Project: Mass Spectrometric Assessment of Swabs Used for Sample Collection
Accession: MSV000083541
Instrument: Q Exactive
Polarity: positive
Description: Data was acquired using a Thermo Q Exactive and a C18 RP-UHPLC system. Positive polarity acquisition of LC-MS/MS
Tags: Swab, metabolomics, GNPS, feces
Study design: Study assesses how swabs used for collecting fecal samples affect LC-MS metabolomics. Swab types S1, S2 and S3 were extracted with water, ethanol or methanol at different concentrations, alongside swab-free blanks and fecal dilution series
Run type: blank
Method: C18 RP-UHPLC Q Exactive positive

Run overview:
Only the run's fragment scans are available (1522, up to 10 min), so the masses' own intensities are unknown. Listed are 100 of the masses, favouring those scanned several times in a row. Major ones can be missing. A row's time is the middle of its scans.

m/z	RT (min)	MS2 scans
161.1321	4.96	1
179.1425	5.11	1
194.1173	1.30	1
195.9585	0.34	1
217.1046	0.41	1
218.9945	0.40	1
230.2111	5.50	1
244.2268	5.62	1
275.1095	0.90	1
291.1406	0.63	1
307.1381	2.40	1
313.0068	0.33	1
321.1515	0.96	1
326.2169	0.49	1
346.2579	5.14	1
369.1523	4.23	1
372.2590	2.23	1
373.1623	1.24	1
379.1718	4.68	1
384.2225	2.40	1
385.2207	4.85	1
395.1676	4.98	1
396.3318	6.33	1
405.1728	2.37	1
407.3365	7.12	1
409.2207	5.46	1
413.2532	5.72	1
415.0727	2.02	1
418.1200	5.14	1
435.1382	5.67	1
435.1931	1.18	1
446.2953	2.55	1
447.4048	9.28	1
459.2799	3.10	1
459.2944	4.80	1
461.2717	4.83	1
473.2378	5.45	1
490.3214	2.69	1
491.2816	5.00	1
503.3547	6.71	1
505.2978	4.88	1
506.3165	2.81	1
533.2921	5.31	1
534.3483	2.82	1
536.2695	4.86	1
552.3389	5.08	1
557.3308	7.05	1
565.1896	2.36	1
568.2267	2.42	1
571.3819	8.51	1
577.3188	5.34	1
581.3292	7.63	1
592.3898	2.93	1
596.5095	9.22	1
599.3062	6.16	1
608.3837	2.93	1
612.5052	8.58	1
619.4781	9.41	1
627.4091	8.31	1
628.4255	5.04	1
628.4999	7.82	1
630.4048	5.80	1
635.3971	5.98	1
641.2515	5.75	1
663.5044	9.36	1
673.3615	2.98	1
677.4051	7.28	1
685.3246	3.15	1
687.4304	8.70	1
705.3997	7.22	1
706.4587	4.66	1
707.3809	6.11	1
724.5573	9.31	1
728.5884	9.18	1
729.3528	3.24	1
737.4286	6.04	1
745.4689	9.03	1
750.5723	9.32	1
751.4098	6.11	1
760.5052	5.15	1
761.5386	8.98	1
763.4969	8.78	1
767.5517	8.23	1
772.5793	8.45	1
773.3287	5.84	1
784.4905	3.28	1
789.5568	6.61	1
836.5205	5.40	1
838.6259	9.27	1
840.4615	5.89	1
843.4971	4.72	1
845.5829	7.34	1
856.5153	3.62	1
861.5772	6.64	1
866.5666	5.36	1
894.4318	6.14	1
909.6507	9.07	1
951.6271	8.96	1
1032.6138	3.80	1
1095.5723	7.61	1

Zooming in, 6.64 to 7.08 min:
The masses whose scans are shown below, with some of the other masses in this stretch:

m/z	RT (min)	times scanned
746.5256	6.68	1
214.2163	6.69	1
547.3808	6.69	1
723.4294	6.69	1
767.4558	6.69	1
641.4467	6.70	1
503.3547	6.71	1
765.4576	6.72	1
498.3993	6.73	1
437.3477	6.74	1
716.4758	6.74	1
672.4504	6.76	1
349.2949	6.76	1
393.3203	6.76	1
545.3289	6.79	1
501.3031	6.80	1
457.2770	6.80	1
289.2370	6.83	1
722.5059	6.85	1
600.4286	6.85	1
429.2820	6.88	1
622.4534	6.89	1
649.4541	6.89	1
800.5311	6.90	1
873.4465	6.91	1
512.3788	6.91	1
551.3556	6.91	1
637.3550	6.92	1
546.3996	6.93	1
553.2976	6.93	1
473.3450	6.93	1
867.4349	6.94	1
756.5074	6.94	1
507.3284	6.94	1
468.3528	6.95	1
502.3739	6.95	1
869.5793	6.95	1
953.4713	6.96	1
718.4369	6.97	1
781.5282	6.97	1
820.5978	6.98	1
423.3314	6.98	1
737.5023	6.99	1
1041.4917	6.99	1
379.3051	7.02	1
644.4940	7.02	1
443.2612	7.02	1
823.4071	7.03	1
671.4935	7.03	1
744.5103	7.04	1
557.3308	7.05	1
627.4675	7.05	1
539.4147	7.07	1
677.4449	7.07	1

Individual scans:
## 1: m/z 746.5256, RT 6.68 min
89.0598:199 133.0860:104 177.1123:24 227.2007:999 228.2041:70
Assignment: Likely CCCCCCCCCCCC(=O)OCCOCCOCCOCCOCCOCCOCCOCCOCCOCCOCCOCCO or a close isomer (C36H72O14, [M+NH4]+).

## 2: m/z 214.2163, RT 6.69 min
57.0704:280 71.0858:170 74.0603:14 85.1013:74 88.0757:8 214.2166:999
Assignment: The ion is C13H28NO+.

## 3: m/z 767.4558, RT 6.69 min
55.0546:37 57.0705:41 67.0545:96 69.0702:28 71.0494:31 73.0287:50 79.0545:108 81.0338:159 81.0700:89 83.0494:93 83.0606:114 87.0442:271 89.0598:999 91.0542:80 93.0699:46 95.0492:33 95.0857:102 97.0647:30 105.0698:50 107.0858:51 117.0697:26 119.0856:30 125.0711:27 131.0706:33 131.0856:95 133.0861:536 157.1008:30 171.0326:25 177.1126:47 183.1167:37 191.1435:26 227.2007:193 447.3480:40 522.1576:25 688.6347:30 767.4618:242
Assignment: Appears at about the same time as scan 1, and the two masses fit one molecule, C36H72O14, as [M+NH4]+ there and [M+K]+ here. [M+K]+ of C36H72O14; a weak lead is CCCCCCCCCCCC(=O)OCCOCCOCCOCCOCCOCCOCCOCCOCCOCCOCCOCCO or something close to it. Class: Fatty Acyls. Another ion of the same compound would help confirm this.

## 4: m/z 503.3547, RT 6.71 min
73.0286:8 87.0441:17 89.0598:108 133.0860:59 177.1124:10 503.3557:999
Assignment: Ion C25H52NaO8+, likely [M+Na]+ of C25H52O8; structure open. Class: Organooxygen compounds. Another ion of the same compound would help confirm this.

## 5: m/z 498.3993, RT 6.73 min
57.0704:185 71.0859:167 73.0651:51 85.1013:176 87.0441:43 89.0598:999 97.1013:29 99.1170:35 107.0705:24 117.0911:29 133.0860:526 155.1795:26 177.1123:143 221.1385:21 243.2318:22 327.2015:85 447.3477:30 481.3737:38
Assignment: Appears at about the same time as scan 4, and the two masses fit one molecule, C25H52O8, as [M+Na]+ there and [M+NH4]+ here. [M+NH4]+ of C25H52O8; a weak lead is CCCCCCCCCCCOCCOCCOCCOCCOCCOCCOCCO or something close to it. Class: Organooxygen compounds.

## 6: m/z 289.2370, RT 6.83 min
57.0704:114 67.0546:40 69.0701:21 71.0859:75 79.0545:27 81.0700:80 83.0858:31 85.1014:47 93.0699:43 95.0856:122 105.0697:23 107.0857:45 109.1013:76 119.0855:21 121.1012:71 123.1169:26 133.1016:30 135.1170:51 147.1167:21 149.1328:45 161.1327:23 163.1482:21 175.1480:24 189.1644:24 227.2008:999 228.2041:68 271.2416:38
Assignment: Ion C16H33O4+, likely [M+H]+ of C16H32O4; structure open. Class: Fatty Acyls.
Chance of each structure for C16H32O4 [M+H]+:
  Diethylene glycol monolaurate, CCCCCCCCCCCC(=O)OCCOCCO, p=0.29
  other, p=0.71

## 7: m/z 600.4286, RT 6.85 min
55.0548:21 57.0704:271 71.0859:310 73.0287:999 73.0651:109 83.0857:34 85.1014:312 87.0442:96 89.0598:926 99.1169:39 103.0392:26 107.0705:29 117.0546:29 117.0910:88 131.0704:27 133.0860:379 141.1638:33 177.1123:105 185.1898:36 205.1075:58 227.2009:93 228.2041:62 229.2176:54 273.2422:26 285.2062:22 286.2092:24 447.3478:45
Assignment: Ion C29H62NO11+, likely [M+NH4]+ of C29H58O11; structure open.

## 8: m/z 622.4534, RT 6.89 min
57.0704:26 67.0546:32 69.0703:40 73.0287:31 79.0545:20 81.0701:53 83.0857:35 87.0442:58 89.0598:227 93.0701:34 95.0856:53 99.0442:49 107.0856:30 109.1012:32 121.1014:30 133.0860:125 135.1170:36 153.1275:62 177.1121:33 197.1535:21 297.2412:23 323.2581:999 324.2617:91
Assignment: Ion C32H64NO10+, likely [M+NH4]+ of C32H60O10; structure open. Class: Fatty Acyls.

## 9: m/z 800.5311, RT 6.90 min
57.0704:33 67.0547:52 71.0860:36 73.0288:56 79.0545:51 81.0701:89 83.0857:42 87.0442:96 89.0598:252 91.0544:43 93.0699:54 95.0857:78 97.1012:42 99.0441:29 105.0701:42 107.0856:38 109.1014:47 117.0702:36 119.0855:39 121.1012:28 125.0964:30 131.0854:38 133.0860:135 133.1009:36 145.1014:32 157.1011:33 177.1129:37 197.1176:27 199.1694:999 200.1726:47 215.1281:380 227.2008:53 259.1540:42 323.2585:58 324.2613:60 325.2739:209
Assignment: Ion C39H78NO15+, likely [M+NH4]+ of C39H74O15; structure open. Class: Fatty Acyls.
Chance of each structure for C39H74O15 [M+NH4]+:
  CCCCCCCCCC(=O)OCCOCCOCCOCCOCCOCCOCCOCCOCCOCCOC(=O)CCCCCCCC(=O)O (in silico), p=0.10
  other, p=0.90

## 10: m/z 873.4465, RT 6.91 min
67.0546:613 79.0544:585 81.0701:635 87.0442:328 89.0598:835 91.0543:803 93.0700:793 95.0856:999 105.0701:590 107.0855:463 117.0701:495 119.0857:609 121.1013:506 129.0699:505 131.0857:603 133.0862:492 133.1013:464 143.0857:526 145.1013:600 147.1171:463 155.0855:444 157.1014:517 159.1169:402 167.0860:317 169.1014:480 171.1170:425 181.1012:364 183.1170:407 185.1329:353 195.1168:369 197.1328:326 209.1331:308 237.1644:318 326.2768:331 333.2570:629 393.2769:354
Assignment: By mass alone: 95.0856 C7H11+, 93.0700 C7H9+, 91.0543 C7H7+, 89.0598 C4H9O2+, 81.0701 C6H9+. Possible markers: 91.0543 (benzyl or tropylium), 89.0598 (polyethylene glycol unit). No formula scored well. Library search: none.

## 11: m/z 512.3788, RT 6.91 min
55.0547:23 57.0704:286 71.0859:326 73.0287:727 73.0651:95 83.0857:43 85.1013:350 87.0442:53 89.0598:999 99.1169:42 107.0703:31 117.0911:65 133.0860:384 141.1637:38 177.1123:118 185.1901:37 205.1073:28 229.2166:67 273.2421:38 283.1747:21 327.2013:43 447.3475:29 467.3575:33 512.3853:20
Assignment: Ion C25H54NO9+, likely [M+NH4]+ of C25H50O9; structure open.
Chance of each structure for C25H50O9 [M+NH4]+:
  CCCCCCCCCCOCCOCCOCCOCCOCCOCCOCCOC=O (in silico), p=0.16
  other, p=0.84

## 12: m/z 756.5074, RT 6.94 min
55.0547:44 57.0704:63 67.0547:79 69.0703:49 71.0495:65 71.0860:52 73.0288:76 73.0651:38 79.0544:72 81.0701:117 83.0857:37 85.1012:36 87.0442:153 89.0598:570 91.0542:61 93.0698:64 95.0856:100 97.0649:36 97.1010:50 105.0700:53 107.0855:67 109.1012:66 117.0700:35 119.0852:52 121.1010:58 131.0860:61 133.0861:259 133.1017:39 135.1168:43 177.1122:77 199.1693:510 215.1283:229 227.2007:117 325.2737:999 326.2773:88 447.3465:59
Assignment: Ion C37H74NO14+, likely [M+NH4]+ of C37H70O14; structure open.

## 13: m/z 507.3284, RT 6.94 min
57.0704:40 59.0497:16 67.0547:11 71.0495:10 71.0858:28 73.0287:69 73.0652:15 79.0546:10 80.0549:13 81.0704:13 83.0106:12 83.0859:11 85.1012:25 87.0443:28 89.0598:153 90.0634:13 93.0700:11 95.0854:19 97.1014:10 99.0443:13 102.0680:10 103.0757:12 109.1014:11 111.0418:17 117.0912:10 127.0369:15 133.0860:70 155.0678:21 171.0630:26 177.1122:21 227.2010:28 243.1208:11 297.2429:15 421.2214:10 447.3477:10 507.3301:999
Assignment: Ion C27H48NaO7+, likely [M+Na]+ of C27H48O7; structure open.
Chance of each structure for C27H48O7 [M+Na]+:
  CCCCCCC(C)(C)c1ccc(OCCOCCOCCOCCOCCOCCO)cc1, p=0.35
  CCCCCCCCCc1ccc(OCCOCCOCCOCCOCCOCCO)cc1, p=0.06
  other, p=0.59

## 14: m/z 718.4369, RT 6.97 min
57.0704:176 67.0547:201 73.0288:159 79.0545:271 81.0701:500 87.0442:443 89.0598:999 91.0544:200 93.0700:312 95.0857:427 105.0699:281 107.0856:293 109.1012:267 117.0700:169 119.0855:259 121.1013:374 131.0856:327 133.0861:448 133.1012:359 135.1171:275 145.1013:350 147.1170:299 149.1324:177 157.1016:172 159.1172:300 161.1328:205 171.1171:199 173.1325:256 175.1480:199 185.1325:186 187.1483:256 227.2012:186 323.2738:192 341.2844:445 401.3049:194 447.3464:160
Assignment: Level 3: related to the [M+NH4]+ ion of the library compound, CC1(C)CCC2(C(=O)OC3OC(CO)C(O)C(O)C3O)CCC3(C)C(=CCC4C5(C)CC(O)C(O)C(C)(C)C5C(O)CC43C)C2C1O, with +H2O2 (+34.0055 Da). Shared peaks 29, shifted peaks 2. That gives C36H60O13 ([M+NH4]+). The scaffold is a hypothesis.

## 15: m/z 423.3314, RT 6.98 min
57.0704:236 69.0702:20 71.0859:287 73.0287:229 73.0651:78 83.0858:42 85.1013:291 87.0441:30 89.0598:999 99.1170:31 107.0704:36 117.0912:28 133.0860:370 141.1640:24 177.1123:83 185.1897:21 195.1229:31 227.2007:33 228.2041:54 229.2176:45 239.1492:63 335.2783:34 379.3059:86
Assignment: [M+H]+ of C22H46O7; a weak lead is CCCCCCCCCCOCCOCCOCCOCCOCCOCCO or something close to it.

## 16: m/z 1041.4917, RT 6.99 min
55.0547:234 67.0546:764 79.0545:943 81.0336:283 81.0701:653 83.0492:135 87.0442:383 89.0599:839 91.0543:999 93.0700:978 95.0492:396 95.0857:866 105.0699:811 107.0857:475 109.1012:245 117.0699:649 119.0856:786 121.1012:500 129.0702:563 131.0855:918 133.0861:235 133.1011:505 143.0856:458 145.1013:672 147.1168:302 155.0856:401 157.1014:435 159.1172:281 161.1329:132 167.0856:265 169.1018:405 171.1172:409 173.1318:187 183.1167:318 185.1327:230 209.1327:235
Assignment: By mass alone: 95.0857 C7H11+, 93.0700 C7H9+, 91.0543 C7H7+, 89.0599 C4H9O2+, 79.0545 C6H7+. Possible markers: 91.0543 (benzyl or tropylium), 89.0599 (polyethylene glycol unit). No formula scored well. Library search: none.

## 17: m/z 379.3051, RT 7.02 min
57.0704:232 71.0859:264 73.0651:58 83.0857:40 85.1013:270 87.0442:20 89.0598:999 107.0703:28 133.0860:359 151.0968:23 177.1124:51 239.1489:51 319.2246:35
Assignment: [M+H]+ of C20H42O6; a weak lead is 2-[2-[2-[2-(2-decoxyethoxy)ethoxy]ethoxy]ethoxy]ethanol, CCCCCCCCCCOCCOCCOCCOCCOCCO or something close to it. Class: Organooxygen compounds.
Chance of each structure for C20H42O6 [M+H]+:
  2-[2-[2-[2-(2-decoxyethoxy)ethoxy]ethoxy]ethoxy]ethanol, CCCCCCCCCCOCCOCCOCCOCCOCCO, p=0.37
  CCCCCCC(C)CCOCCOCCOCCOCCOCCO, p=0.03
  other, p=0.60

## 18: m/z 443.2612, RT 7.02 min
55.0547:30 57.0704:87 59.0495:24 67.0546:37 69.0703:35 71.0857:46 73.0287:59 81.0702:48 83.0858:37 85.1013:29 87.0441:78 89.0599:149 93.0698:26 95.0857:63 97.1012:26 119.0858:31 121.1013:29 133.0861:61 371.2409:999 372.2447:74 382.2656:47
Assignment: By mass alone: 95.0857 C7H11+, 89.0599 C4H9O2+, 87.0441 C4H7O2+, 73.0287 C3H5O2+, 57.0704 C4H9+. Candidate ion formulas, none certain: C27H39O3S+, score 0.27. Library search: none.

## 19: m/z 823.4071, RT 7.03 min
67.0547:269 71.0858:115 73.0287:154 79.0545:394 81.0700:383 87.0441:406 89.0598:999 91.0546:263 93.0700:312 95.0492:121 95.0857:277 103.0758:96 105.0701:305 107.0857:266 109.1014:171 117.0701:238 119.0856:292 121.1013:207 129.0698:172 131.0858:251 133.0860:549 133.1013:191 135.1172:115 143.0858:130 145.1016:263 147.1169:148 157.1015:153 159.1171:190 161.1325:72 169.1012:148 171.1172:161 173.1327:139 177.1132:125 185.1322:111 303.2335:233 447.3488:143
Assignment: By mass alone: 93.0700 C7H9+, 89.0598 C4H9O2+, 87.0441 C4H7O2+, 81.0700 C6H9+, 79.0545 C6H7+. Possible markers: 89.0598 (polyethylene glycol unit). No formula scored well. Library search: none.

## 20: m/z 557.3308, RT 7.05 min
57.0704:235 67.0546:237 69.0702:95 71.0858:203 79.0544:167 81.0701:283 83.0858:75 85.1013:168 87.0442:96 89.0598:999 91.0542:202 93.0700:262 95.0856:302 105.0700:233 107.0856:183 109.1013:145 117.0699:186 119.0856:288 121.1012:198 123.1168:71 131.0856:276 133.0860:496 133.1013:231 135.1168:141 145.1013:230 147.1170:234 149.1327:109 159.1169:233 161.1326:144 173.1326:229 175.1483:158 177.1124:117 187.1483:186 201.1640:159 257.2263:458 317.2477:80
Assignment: By mass alone: 119.0856 C9H11+, 95.0856 C7H11+, 93.0700 C7H9+, 89.0598 C4H9O2+, 81.0701 C6H9+. Possible markers: 89.0598 (polyethylene glycol unit). Candidate ion formulas, none certain: C29H49O10+, score 0.77. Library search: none.

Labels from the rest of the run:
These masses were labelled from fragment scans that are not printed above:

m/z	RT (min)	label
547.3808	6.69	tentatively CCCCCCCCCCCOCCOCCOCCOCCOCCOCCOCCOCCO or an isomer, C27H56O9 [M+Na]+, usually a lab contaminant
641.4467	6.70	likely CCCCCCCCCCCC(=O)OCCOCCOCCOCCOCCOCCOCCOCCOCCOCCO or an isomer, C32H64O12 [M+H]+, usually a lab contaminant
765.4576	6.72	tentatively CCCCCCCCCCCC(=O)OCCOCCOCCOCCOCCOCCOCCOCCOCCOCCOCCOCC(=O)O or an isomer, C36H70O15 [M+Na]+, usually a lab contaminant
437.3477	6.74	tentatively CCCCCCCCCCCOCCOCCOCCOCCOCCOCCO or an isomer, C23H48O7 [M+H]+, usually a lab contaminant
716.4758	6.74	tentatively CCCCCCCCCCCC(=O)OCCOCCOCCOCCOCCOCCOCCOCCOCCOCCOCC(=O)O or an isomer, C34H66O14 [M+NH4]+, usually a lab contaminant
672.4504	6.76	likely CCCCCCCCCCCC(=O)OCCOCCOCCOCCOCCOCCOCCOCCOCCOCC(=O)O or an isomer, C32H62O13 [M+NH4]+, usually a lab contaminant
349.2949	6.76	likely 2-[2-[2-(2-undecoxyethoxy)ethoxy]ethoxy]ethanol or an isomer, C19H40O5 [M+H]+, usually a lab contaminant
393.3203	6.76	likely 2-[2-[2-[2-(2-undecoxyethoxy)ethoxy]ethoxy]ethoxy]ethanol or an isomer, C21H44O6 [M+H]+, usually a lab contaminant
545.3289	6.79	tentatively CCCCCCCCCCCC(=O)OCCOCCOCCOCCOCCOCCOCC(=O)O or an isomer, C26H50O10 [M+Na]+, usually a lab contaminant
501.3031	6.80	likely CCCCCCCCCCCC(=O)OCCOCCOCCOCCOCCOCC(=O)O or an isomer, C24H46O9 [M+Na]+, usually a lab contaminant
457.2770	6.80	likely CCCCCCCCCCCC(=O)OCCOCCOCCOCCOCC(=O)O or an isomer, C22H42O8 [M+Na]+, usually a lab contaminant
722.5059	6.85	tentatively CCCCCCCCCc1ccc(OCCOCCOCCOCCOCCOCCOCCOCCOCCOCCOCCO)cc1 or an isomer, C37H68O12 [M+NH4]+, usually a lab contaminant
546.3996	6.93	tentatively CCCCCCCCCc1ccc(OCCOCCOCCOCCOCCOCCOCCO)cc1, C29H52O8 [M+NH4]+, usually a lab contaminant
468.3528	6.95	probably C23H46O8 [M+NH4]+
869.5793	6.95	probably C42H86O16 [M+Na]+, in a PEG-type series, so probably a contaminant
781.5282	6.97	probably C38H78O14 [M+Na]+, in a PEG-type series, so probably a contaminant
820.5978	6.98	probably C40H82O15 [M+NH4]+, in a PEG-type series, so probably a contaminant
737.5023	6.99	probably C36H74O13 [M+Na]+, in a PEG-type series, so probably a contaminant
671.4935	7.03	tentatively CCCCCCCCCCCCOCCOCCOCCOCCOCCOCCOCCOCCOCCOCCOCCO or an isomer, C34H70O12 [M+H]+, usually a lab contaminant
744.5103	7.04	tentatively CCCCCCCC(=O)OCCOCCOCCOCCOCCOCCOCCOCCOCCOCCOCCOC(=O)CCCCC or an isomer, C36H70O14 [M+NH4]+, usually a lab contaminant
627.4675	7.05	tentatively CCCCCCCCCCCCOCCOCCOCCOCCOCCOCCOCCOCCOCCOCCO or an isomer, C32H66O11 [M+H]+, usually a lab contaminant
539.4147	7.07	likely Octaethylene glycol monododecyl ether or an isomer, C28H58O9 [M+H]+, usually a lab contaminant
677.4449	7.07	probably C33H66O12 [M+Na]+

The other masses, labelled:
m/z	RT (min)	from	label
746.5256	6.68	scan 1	likely CCCCCCCCCCCC(=O)OCCOCCOCCOCCOCCOCCOCCOCCOCCOCCOCCOCCO or an isomer, C36H72O14 [M+NH4]+, usually a lab contaminant
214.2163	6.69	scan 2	C13H28NO+
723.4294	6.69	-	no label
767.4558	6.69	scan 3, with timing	probably [M+K]+ of the molecule that gives 746.5256 (C36H72O14), usually a lab contaminant
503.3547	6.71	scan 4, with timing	probably [M+Na]+ of the molecule that gives 498.3993 (tentatively CCCCCCCCCCCOCCOCCOCCOCCOCCOCCOCCO or an isomer), usually a lab contaminant
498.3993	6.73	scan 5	tentatively CCCCCCCCCCCOCCOCCOCCOCCOCCOCCOCCO or an isomer, C25H52O8 [M+NH4]+, usually a lab contaminant
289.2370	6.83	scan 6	probably C16H32O4 [M+H]+
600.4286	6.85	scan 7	probably C29H58O11 [M+NH4]+
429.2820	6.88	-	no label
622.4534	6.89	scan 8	probably C32H60O10 [M+NH4]+
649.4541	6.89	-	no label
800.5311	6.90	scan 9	probably C39H74O15 [M+NH4]+
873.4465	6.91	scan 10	no label
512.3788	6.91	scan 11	probably C25H50O9 [M+NH4]+
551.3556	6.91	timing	probably [M+Na]+ of the molecule that gives 546.3996 (tentatively CCCCCCCCCc1ccc(OCCOCCOCCOCCOCCOCCOCCO)cc1), usually a lab contaminant
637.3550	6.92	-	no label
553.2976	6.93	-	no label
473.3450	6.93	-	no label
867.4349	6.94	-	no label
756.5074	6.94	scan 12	probably C37H70O14 [M+NH4]+
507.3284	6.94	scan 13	probably C27H48O7 [M+Na]+
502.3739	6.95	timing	probably [M+NH4]+ of the molecule that gives 507.3284 (C27H48O7)
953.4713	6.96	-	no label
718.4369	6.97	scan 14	probably C36H60O13 [M+NH4]+
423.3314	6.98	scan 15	tentatively CCCCCCCCCCOCCOCCOCCOCCOCCOCCO or an isomer, C22H46O7 [M+H]+, usually a lab contaminant
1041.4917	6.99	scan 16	no label
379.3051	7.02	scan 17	tentatively 2-[2-[2-[2-(2-decoxyethoxy)ethoxy]ethoxy]ethoxy]ethanol or an isomer, C20H42O6 [M+H]+, usually a lab contaminant
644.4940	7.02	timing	probably [M+NH4]+ of the molecule that gives 627.4675 (tentatively CCCCCCCCCCCCOCCOCCOCCOCCOCCOCCOCCOCCOCCOCCO or an isomer), usually a lab contaminant
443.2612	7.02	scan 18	no label
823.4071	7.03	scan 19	no label
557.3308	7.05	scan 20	no label

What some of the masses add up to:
- At 6.68 min, 2 masses probably come from one molecule, likely CCCCCCCCCCCC(=O)OCCOCCOCCOCCOCCOCCOCCOCCOCCOCCOCCOCCO or an isomer (C36H72O14), usually a lab contaminant: 746.5256 [M+NH4]+ and 767.4558 [M+K]+.
- At 6.73 min, 2 masses probably come from one molecule, tentatively CCCCCCCCCCCOCCOCCOCCOCCOCCOCCOCCO or an isomer (C25H52O8), usually a lab contaminant: 498.3993 [M+NH4]+ and 503.3547 [M+Na]+.
- At 6.93 min, 2 masses probably come from one molecule, tentatively CCCCCCCCCc1ccc(OCCOCCOCCOCCOCCOCCOCCO)cc1 (C29H52O8), usually a lab contaminant: 546.3996 [M+NH4]+ and 551.3556 [M+Na]+.
- At 6.94 min, 2 masses probably come from one molecule, C27H48O7: 507.3284 [M+Na]+ and 502.3739 [M+NH4]+.
- At 7.05 min, 2 masses probably come from one molecule, tentatively CCCCCCCCCCCCOCCOCCOCCOCCOCCOCCOCCOCCOCCOCCO or an isomer (C32H66O11), usually a lab contaminant: 627.4675 [M+H]+ and 644.4940 [M+NH4]+.